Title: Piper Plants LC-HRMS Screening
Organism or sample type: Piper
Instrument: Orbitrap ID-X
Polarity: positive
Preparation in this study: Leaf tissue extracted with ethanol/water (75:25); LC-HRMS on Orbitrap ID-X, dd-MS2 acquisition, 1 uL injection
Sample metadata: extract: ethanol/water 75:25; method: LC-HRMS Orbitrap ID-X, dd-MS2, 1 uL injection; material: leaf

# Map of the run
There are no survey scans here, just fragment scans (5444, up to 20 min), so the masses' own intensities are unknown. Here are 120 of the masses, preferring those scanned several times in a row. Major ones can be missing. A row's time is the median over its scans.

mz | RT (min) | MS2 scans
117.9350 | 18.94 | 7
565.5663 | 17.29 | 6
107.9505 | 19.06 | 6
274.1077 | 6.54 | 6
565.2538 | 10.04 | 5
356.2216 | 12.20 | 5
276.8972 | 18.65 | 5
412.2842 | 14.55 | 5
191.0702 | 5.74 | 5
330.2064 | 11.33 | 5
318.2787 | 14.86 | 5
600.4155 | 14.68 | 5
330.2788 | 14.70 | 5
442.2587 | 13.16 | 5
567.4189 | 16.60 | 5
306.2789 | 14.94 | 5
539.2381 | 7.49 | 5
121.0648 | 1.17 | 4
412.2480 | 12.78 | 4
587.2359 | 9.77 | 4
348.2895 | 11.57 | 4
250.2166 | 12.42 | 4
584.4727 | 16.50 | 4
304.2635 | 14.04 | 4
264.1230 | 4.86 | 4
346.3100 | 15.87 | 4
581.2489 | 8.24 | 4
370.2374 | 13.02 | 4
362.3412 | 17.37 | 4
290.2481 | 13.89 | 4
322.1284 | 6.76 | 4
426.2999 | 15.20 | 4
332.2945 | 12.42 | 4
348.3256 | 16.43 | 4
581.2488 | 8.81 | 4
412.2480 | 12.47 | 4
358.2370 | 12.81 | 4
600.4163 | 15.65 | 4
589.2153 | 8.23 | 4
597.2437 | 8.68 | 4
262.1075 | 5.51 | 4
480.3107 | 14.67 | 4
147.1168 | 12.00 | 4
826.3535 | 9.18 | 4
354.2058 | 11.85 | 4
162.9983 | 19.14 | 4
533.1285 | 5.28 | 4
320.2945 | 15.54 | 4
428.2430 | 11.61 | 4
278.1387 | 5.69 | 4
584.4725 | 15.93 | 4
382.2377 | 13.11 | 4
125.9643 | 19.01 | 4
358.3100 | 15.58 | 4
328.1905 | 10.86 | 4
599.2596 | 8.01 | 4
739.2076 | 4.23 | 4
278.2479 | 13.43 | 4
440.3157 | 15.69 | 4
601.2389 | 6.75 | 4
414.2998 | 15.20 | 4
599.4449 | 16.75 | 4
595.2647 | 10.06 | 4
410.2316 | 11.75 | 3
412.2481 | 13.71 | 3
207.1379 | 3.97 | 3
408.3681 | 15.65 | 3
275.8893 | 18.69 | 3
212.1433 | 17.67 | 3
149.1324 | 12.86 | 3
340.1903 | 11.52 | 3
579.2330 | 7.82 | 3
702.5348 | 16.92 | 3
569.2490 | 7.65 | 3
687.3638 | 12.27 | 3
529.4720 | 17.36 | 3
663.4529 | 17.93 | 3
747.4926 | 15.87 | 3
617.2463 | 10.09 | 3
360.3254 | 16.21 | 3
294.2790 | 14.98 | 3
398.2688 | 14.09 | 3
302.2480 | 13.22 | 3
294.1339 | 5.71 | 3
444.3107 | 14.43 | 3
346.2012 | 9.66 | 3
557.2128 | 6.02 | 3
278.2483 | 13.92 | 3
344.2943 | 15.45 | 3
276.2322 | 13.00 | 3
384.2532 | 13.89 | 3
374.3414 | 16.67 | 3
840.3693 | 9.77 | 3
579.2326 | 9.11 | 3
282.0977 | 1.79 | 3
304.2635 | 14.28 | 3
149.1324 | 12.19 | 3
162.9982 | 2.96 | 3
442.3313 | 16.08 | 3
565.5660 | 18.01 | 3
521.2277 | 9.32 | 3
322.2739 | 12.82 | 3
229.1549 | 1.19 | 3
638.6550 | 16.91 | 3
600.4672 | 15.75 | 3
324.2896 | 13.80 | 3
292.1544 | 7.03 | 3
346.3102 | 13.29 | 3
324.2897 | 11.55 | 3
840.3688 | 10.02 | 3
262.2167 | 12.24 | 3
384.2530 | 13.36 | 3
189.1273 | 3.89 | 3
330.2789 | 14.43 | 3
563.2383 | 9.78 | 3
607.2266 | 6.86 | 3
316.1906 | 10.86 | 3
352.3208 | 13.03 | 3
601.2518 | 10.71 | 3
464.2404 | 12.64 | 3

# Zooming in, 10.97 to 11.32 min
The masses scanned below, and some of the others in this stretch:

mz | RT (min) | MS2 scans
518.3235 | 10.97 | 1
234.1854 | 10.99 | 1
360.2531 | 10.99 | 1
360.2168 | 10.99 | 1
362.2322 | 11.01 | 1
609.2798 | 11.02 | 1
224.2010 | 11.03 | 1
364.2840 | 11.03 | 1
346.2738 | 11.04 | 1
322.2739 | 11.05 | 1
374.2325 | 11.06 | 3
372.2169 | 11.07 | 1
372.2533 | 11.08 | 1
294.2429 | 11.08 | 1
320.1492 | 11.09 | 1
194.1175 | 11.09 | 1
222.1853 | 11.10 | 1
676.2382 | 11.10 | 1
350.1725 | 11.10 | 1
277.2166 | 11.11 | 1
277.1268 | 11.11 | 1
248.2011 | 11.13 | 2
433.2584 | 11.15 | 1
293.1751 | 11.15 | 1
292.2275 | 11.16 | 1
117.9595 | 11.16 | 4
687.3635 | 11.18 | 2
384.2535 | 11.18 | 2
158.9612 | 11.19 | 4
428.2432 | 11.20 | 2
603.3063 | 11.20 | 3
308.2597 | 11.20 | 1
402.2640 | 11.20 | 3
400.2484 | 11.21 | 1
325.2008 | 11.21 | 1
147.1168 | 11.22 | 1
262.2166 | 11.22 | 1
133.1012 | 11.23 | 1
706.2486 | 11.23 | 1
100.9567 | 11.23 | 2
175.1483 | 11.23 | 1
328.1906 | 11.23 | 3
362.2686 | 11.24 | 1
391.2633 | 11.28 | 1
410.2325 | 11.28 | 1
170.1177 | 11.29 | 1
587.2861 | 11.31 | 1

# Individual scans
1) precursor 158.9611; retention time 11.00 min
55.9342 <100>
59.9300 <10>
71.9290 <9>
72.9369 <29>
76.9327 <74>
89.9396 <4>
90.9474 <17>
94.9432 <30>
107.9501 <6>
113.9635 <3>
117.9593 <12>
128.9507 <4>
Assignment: Reads as inorganic or metal-containing ion.

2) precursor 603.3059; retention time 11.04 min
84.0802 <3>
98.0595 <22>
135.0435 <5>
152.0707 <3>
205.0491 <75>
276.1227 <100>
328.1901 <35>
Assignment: By mass alone: 98.0595 C5H8NO+. Ranked ion formulas (unconfirmed): C35H43N2O7+ 0.25.

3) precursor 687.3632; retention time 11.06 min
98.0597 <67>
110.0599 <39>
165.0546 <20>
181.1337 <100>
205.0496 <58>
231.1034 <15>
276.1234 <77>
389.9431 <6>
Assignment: By mass alone: 110.0599 C6H8NO+, 98.0597 C5H8NO+. Ranked ion formulas (unconfirmed): C40H51N2O8+ 0.11.

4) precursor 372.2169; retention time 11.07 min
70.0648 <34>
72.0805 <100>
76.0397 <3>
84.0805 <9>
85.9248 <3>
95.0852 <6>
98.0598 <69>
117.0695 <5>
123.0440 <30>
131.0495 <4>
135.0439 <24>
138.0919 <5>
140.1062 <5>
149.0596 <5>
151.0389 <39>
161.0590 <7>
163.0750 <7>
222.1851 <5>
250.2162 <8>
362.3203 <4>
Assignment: Ion formula C22H30NO4+; adduct and structure open. Class: Benzodioxoles.
Peak assignments:
m/z 222.1851 C14H24NO+ (loss of C8H6O3)
m/z 163.0750 C10H11O2+
m/z 161.0590 C10H9O2+
m/z 151.0389 C8H7O3+
m/z 149.0596 C9H9O2+
m/z 140.1062 C8H14NO+
m/z 138.0919 C8H12NO+
m/z 135.0439 C8H7O2+
m/z 131.0495 C9H7O+
m/z 123.0440 C7H7O2+
m/z 117.0695 C9H9+
m/z 98.0598 C5H8NO+
m/z 95.0852 C7H11+
m/z 84.0805 C5H10N+
m/z 72.0805 C4H10N+
m/z 70.0648 C4H8N+

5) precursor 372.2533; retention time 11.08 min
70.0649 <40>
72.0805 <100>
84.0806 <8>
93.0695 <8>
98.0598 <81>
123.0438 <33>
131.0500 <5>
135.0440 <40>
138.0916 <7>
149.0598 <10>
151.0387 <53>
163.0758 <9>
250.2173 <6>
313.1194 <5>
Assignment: C23H34NO3+; most likely C23H33NO3 as [M+H]+. No structure assigned.
Peak assignments:
m/z 163.0758 C10H11O2+
m/z 151.0387 C8H7O3+
m/z 149.0598 C9H9O2+
m/z 138.0916 C8H12NO+
m/z 135.0440 C8H7O2+
m/z 123.0438 C7H7O2+
m/z 98.0598 C5H8NO+
m/z 93.0695 C7H9+
m/z 84.0806 C5H10N+
m/z 72.0805 C4H10N+
m/z 70.0649 C4H8N+
Chance of each structure for C23H33NO3 [M+H]+:
O=C(C=CCCCCCCCCC=Cc1ccc(O)c(O)c1)N1CCCC1 (in silico) 0.08
O=C(CCCCCCCCCC=Cc1ccc2c(c1)OCO2)N1CCCC1 (in silico) 0.04
something else 0.88

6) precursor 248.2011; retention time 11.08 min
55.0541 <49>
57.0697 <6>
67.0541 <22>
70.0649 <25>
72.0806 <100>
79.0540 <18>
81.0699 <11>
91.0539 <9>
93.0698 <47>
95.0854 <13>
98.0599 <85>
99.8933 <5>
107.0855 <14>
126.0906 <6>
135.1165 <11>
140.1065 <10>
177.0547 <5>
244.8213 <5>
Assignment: C16H26NO+; most likely C16H25NO as [M+H]+. No structure assigned.
Peak assignments:
m/z 140.1065 C8H14NO+ (loss of C8H12)
m/z 135.1165 C10H15+ (loss of C6H11NO)
m/z 126.0906 C7H12NO+ (loss of C9H14)
m/z 107.0855 C8H11+ (loss of C8H15NO)
m/z 98.0599 C5H8NO+ (loss of C11H18)
m/z 95.0854 C7H11+ (loss of C9H15NO)
m/z 93.0698 C7H9+ (loss of C9H17NO)
m/z 91.0539 C7H7+ (loss of C9H19NO)
m/z 81.0699 C6H9+ (loss of C10H17NO)
m/z 79.0540 C6H7+ (loss of C10H19NO)
m/z 72.0806 C4H10N+ (loss of C12H16O)
m/z 70.0649 C4H8N+ (loss of C12H18O)
m/z 67.0541 C5H7+ (loss of C11H19NO)
m/z 57.0697 C4H9+ (loss of C12H17NO)
m/z 55.0541 C4H7+ (loss of C12H19NO)

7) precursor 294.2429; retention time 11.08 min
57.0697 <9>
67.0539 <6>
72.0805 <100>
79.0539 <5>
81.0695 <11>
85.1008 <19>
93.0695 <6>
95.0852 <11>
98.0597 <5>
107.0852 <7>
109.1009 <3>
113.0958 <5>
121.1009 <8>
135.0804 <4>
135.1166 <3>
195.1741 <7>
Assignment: C18H32NO2+; most likely C18H31NO2 as [M+H]+. No structure assigned.
Peak assignments:
m/z 195.1741 C13H23O+ (loss of C5H9NO)
m/z 121.1009 C9H13+ (loss of C9H19NO2)
m/z 113.0958 C7H13O+ (loss of C11H19NO)
m/z 107.0852 C8H11+ (loss of C10H21NO2)
m/z 98.0597 C5H8NO+ (loss of C13H24O)
m/z 95.0852 C7H11+ (loss of C11H21NO2)
m/z 93.0695 C7H9+
m/z 85.1008 C6H13+
m/z 81.0695 C6H9+
m/z 79.0539 C6H7+
m/z 72.0805 C4H10N+
m/z 67.0539 C5H7+
m/z 57.0697 C4H9+

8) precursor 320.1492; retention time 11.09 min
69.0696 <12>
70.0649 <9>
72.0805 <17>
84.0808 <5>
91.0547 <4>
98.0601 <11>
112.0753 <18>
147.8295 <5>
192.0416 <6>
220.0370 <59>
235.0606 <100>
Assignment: C17H22NO5+; most likely C17H21NO5 as [M+H]+. No structure assigned.
Peak assignments:
m/z 220.0370 C11H8O5+•
m/z 112.0753 C6H10NO+
m/z 98.0601 C5H8NO+
m/z 91.0547 C7H7+
m/z 84.0808 C5H10N+
m/z 72.0805 C4H10N+
m/z 70.0649 C4H8N+
m/z 69.0696 C5H9+

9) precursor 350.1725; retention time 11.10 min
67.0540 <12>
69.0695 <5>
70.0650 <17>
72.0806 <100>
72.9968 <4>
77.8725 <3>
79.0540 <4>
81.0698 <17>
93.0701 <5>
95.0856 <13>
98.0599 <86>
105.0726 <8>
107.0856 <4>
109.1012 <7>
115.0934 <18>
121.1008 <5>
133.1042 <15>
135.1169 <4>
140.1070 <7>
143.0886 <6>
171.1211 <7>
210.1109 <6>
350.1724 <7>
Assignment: [M+Na]+ of C20H25NO3; best candidate, uncertain: Piperamide-C9:2, O=C(C=CCCCCC=Cc1ccc2c(c1)OCO2)N1CCCC1. Another ion of the same compound would help confirm this.
Peak assignments:
m/z 350.1724 C20H25NNaO3+ (precursor)
m/z 140.1070 C8H14NO+
m/z 135.1169 C10H15+
m/z 121.1008 C9H13+
m/z 109.1012 C8H13+
m/z 107.0856 C8H11+
m/z 98.0599 C5H8NO+
m/z 95.0856 C7H11+
m/z 93.0701 C7H9+
m/z 81.0698 C6H9+
m/z 72.0806 C4H10N+
m/z 70.0650 C4H8N+
m/z 69.0695 C5H9+
m/z 67.0540 C5H7+

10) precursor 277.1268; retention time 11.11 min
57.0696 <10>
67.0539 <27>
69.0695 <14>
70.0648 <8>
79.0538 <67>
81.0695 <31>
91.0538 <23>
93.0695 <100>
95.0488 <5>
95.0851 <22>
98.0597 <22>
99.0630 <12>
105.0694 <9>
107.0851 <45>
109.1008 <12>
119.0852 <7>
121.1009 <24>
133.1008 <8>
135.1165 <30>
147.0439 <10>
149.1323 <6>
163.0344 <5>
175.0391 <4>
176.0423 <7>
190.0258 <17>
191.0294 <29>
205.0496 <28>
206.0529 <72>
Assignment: Tentative composition C15H18NO4+. The selected precursor is its M+1 isotope peak.

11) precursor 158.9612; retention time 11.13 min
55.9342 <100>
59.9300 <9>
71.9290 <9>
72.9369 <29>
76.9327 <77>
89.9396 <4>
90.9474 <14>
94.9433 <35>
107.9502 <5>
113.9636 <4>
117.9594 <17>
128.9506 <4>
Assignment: Reads as inorganic or metal-containing ion.

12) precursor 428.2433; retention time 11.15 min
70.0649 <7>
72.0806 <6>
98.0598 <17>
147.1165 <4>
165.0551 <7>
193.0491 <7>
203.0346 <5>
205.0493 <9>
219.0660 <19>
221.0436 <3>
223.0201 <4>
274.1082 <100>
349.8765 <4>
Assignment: By mass alone: 98.0598 C5H8NO+, 72.0806 C4H10N+, 70.0649 C4H8N+.

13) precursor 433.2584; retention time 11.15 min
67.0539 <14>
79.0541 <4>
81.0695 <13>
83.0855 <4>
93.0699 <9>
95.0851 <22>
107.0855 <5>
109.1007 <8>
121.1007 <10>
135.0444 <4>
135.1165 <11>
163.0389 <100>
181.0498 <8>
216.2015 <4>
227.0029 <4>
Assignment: Ion formula C25H37O6+; adduct and structure open.
Peak assignments:
m/z 181.0498 C9H9O4+
m/z 163.0389 C9H7O3+
m/z 135.1165 C10H15+
m/z 121.1007 C9H13+
m/z 109.1007 C8H13+
m/z 107.0855 C8H11+
m/z 95.0851 C7H11+
m/z 93.0699 C7H9+
m/z 81.0695 C6H9+
m/z 67.0539 C5H7+

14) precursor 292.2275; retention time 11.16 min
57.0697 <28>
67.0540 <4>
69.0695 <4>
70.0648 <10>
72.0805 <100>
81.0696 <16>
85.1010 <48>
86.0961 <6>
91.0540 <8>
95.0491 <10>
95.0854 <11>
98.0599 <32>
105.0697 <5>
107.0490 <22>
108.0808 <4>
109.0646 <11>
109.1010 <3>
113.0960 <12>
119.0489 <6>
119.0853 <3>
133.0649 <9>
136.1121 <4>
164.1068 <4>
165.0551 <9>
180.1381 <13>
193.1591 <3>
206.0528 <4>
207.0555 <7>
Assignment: C18H30NO2+; most likely C18H29NO2 as [M+H]+. No structure assigned.
Peak assignments:
m/z 180.1381 C11H18NO+ (loss of C7H12O)
m/z 164.1068 C10H14NO+ (loss of C8H16O)
m/z 136.1121 C9H14N+ (loss of C9H16O2)
m/z 133.0649 C9H9O+ (loss of C9H21NO)
m/z 119.0489 C8H7O+ (loss of C10H23NO)
m/z 113.0960 C7H13O+ (loss of C11H17NO)
m/z 109.0646 C7H9O+ (loss of C11H21NO)
m/z 107.0490 C7H7O+ (loss of C11H23NO)
m/z 105.0697 C8H9+ (loss of C10H21NO2)
m/z 98.0599 C5H8NO+ (loss of C13H22O)
m/z 95.0854 C7H11+ (loss of C11H19NO2)
m/z 95.0491 C6H7O+ (loss of C12H23NO)
m/z 91.0540 C7H7+
m/z 86.0961 C5H12N+
m/z 85.1010 C6H13+
m/z 81.0696 C6H9+
m/z 72.0805 C4H10N+
m/z 70.0648 C4H8N+
m/z 69.0695 C5H9+
m/z 57.0697 C4H9+

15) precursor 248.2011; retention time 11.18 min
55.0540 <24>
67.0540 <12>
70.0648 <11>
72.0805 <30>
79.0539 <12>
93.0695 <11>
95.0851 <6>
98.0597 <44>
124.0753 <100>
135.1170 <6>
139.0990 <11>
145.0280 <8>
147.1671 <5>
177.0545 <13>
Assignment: A weak lead: FA 12:3 amide of pyrrolidine, C16H25NO, [M+H]+.
Peak assignments:
m/z 135.1170 C10H15+ (loss of C6H11NO)
m/z 124.0753 C7H10NO+ (loss of C9H16)
m/z 98.0597 C5H8NO+ (loss of C11H18)
m/z 95.0851 C7H11+ (loss of C9H15NO)
m/z 93.0695 C7H9+ (loss of C9H17NO)
m/z 79.0539 C6H7+ (loss of C10H19NO)
m/z 72.0805 C4H10N+ (loss of C12H16O)
m/z 70.0648 C4H8N+ (loss of C12H18O)
m/z 67.0540 C5H7+ (loss of C11H19NO)
m/z 55.0540 C4H7+ (loss of C12H19NO)

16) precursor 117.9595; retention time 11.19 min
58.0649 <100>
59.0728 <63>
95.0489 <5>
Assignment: Unassigned.

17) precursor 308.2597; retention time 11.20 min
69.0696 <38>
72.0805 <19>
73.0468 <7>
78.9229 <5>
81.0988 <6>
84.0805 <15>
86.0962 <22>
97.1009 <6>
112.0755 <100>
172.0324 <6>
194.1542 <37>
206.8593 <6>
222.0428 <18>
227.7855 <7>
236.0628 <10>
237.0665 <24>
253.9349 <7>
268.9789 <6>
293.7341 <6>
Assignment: By mass alone: 112.0755 C6H10NO+, 97.1009 C7H13+, 86.0962 C5H12N+, 84.0805 C5H10N+, 72.0805 C4H10N+, 69.0696 C5H9+. Possible markers: 86.0962 (leucine or isoleucine immonium).

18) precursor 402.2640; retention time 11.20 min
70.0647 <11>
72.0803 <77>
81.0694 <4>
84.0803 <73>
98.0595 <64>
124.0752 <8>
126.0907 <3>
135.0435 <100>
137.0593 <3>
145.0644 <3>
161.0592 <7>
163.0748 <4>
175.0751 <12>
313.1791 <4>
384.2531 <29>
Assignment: C24H36NO4+; most likely C24H35NO4 as [M+H]+. No structure assigned. Class: Benzodioxoles.
Peak assignments:
m/z 384.2531 C24H34NO3+ (loss of H2O)
m/z 175.0751 C11H11O2+
m/z 161.0592 C10H9O2+
m/z 135.0435 C8H7O2+
m/z 124.0752 C7H10NO+
m/z 98.0595 C5H8NO+
m/z 84.0803 C5H10N+
m/z 81.0694 C6H9+
m/z 72.0803 C4H10N+
m/z 70.0647 C4H8N+

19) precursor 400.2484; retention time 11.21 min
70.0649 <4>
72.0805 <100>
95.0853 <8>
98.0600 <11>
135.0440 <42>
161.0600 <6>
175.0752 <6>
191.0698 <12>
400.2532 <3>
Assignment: C24H34NO4+; most likely C24H33NO4 as [M+H]+. No structure assigned. Class: Benzodioxoles.
Peak assignments:
m/z 191.0698 C11H11O3+
m/z 175.0752 C11H11O2+
m/z 161.0600 C10H9O2+
m/z 135.0440 C8H7O2+
m/z 98.0600 C5H8NO+
m/z 95.0853 C7H11+
m/z 72.0805 C4H10N+

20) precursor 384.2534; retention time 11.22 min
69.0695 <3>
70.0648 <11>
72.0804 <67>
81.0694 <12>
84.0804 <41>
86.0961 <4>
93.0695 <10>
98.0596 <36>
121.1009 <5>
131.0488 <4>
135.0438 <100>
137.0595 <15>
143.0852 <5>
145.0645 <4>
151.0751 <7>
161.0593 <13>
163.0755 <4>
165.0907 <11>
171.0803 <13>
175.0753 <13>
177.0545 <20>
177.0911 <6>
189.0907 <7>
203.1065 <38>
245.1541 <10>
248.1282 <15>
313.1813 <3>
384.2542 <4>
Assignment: Ion formula C24H34NO3+; adduct and structure open. Class: Benzodioxoles.
Peak assignments:
m/z 384.2542 C24H34NO3+ (precursor)
m/z 248.1282 C14H18NO3+ (loss of C10H16)
m/z 203.1065 C13H15O2+ (loss of C11H19NO)
m/z 189.0907 C12H13O2+ (loss of C12H21NO)
m/z 177.0911 C11H13O2+
m/z 177.0545 C10H9O3+
m/z 175.0753 C11H11O2+
m/z 171.0803 C12H11O+
m/z 165.0907 C10H13O2+
m/z 161.0593 C10H9O2+
m/z 151.0751 C9H11O2+
m/z 145.0645 C10H9O+
m/z 143.0852 C11H11+
m/z 137.0595 C8H9O2+
m/z 135.0438 C8H7O2+
m/z 121.1009 C9H13+
m/z 98.0596 C5H8NO+
m/z 93.0695 C7H9+
m/z 84.0804 C5H10N+
m/z 81.0694 C6H9+
m/z 72.0804 C4H10N+
m/z 70.0648 C4H8N+

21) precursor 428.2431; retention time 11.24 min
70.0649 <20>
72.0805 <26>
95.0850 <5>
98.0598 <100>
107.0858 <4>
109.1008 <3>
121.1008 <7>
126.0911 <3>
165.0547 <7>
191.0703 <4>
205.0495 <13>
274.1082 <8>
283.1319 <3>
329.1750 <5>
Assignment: Tentative composition C25H34NO5+.
Peak assignments:
m/z 329.1750 C20H25O4+ (loss of C5H9NO)
m/z 205.0495 C11H9O4+
m/z 165.0547 C9H9O3+
m/z 121.1008 C9H13+
m/z 98.0598 C5H8NO+
m/z 95.0850 C7H11+
m/z 72.0805 C4H10N+
m/z 70.0649 C4H8N+
Chance of each structure for C25H33NO5 [M+H]+:
C=CC(=O)NCCOC(=O)C1CCC(C2CCC(C(=O)Oc3ccccc3)CC2)CC1 0.16
something else 0.84

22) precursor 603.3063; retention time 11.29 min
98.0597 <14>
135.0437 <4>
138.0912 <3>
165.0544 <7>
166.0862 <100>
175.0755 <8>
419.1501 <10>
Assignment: By mass alone: 166.0862 C9H12NO2+, 98.0597 C5H8NO+.

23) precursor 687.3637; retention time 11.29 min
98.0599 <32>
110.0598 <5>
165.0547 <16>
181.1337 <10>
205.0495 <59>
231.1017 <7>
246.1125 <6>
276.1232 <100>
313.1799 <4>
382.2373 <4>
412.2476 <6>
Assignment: By mass alone: 98.0599 C5H8NO+. Ranked ion formulas (unconfirmed): C40H51N2O8+ 0.13.

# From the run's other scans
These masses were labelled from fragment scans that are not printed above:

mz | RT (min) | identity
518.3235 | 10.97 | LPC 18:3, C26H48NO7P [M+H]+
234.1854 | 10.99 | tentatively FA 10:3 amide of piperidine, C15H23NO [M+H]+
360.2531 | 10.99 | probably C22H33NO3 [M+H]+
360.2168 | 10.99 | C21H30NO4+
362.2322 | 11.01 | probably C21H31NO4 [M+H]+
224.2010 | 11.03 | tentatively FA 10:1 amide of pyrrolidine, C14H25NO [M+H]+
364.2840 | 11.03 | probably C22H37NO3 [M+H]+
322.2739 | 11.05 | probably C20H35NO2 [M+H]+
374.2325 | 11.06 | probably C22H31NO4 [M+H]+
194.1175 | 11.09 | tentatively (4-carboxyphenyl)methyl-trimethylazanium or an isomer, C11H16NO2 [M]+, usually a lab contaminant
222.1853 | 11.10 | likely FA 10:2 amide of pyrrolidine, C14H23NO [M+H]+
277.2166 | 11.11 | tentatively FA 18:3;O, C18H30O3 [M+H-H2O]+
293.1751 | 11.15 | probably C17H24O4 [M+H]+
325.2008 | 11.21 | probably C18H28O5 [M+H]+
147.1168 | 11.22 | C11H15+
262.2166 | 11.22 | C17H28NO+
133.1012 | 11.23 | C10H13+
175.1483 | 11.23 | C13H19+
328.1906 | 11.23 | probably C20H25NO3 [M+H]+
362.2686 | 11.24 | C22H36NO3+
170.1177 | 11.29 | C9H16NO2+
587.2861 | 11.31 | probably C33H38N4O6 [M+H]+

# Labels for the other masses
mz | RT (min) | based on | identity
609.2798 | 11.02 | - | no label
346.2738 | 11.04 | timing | probably [M+H-H2O]+ of the molecule that gives 364.2840 (C22H37NO3)
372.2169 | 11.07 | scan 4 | C22H30NO4+
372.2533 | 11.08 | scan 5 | probably C23H33NO3 [M+H]+
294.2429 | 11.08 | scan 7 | probably C18H31NO2 [M+H]+
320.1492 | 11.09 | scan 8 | probably C17H21NO5 [M+H]+
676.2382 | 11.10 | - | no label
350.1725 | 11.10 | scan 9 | tentatively Piperamide-C9:2, C20H25NO3 [M+Na]+
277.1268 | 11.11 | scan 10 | perhaps an isotope peak of C15H18NO4+
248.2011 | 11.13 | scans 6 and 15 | tentatively FA 12:3 amide of pyrrolidine, C16H25NO [M+H]+
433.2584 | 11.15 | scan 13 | C25H37O6+
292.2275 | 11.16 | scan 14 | probably C18H29NO2 [M+H]+
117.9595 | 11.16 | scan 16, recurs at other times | no label (perhaps background, or a peak's tail)
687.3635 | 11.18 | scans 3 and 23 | no label
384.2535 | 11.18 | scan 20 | C24H34NO3+
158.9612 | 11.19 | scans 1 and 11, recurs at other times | probably an inorganic or metal-containing ion (perhaps background, or a peak's tail)
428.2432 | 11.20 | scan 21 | tentatively C25H34NO5+
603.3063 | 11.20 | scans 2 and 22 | no label
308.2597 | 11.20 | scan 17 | no label
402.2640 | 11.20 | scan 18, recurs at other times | probably C24H35NO4 [M+H]+ (perhaps background, or a peak's tail)
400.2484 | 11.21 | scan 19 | probably C24H33NO4 [M+H]+
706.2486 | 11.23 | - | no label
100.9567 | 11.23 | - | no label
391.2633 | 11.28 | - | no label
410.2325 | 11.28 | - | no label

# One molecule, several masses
- At 11.03 min, 2 masses probably come from one molecule, C22H37NO3: 364.2840 [M+H]+ and 346.2738 [M+H-H2O]+.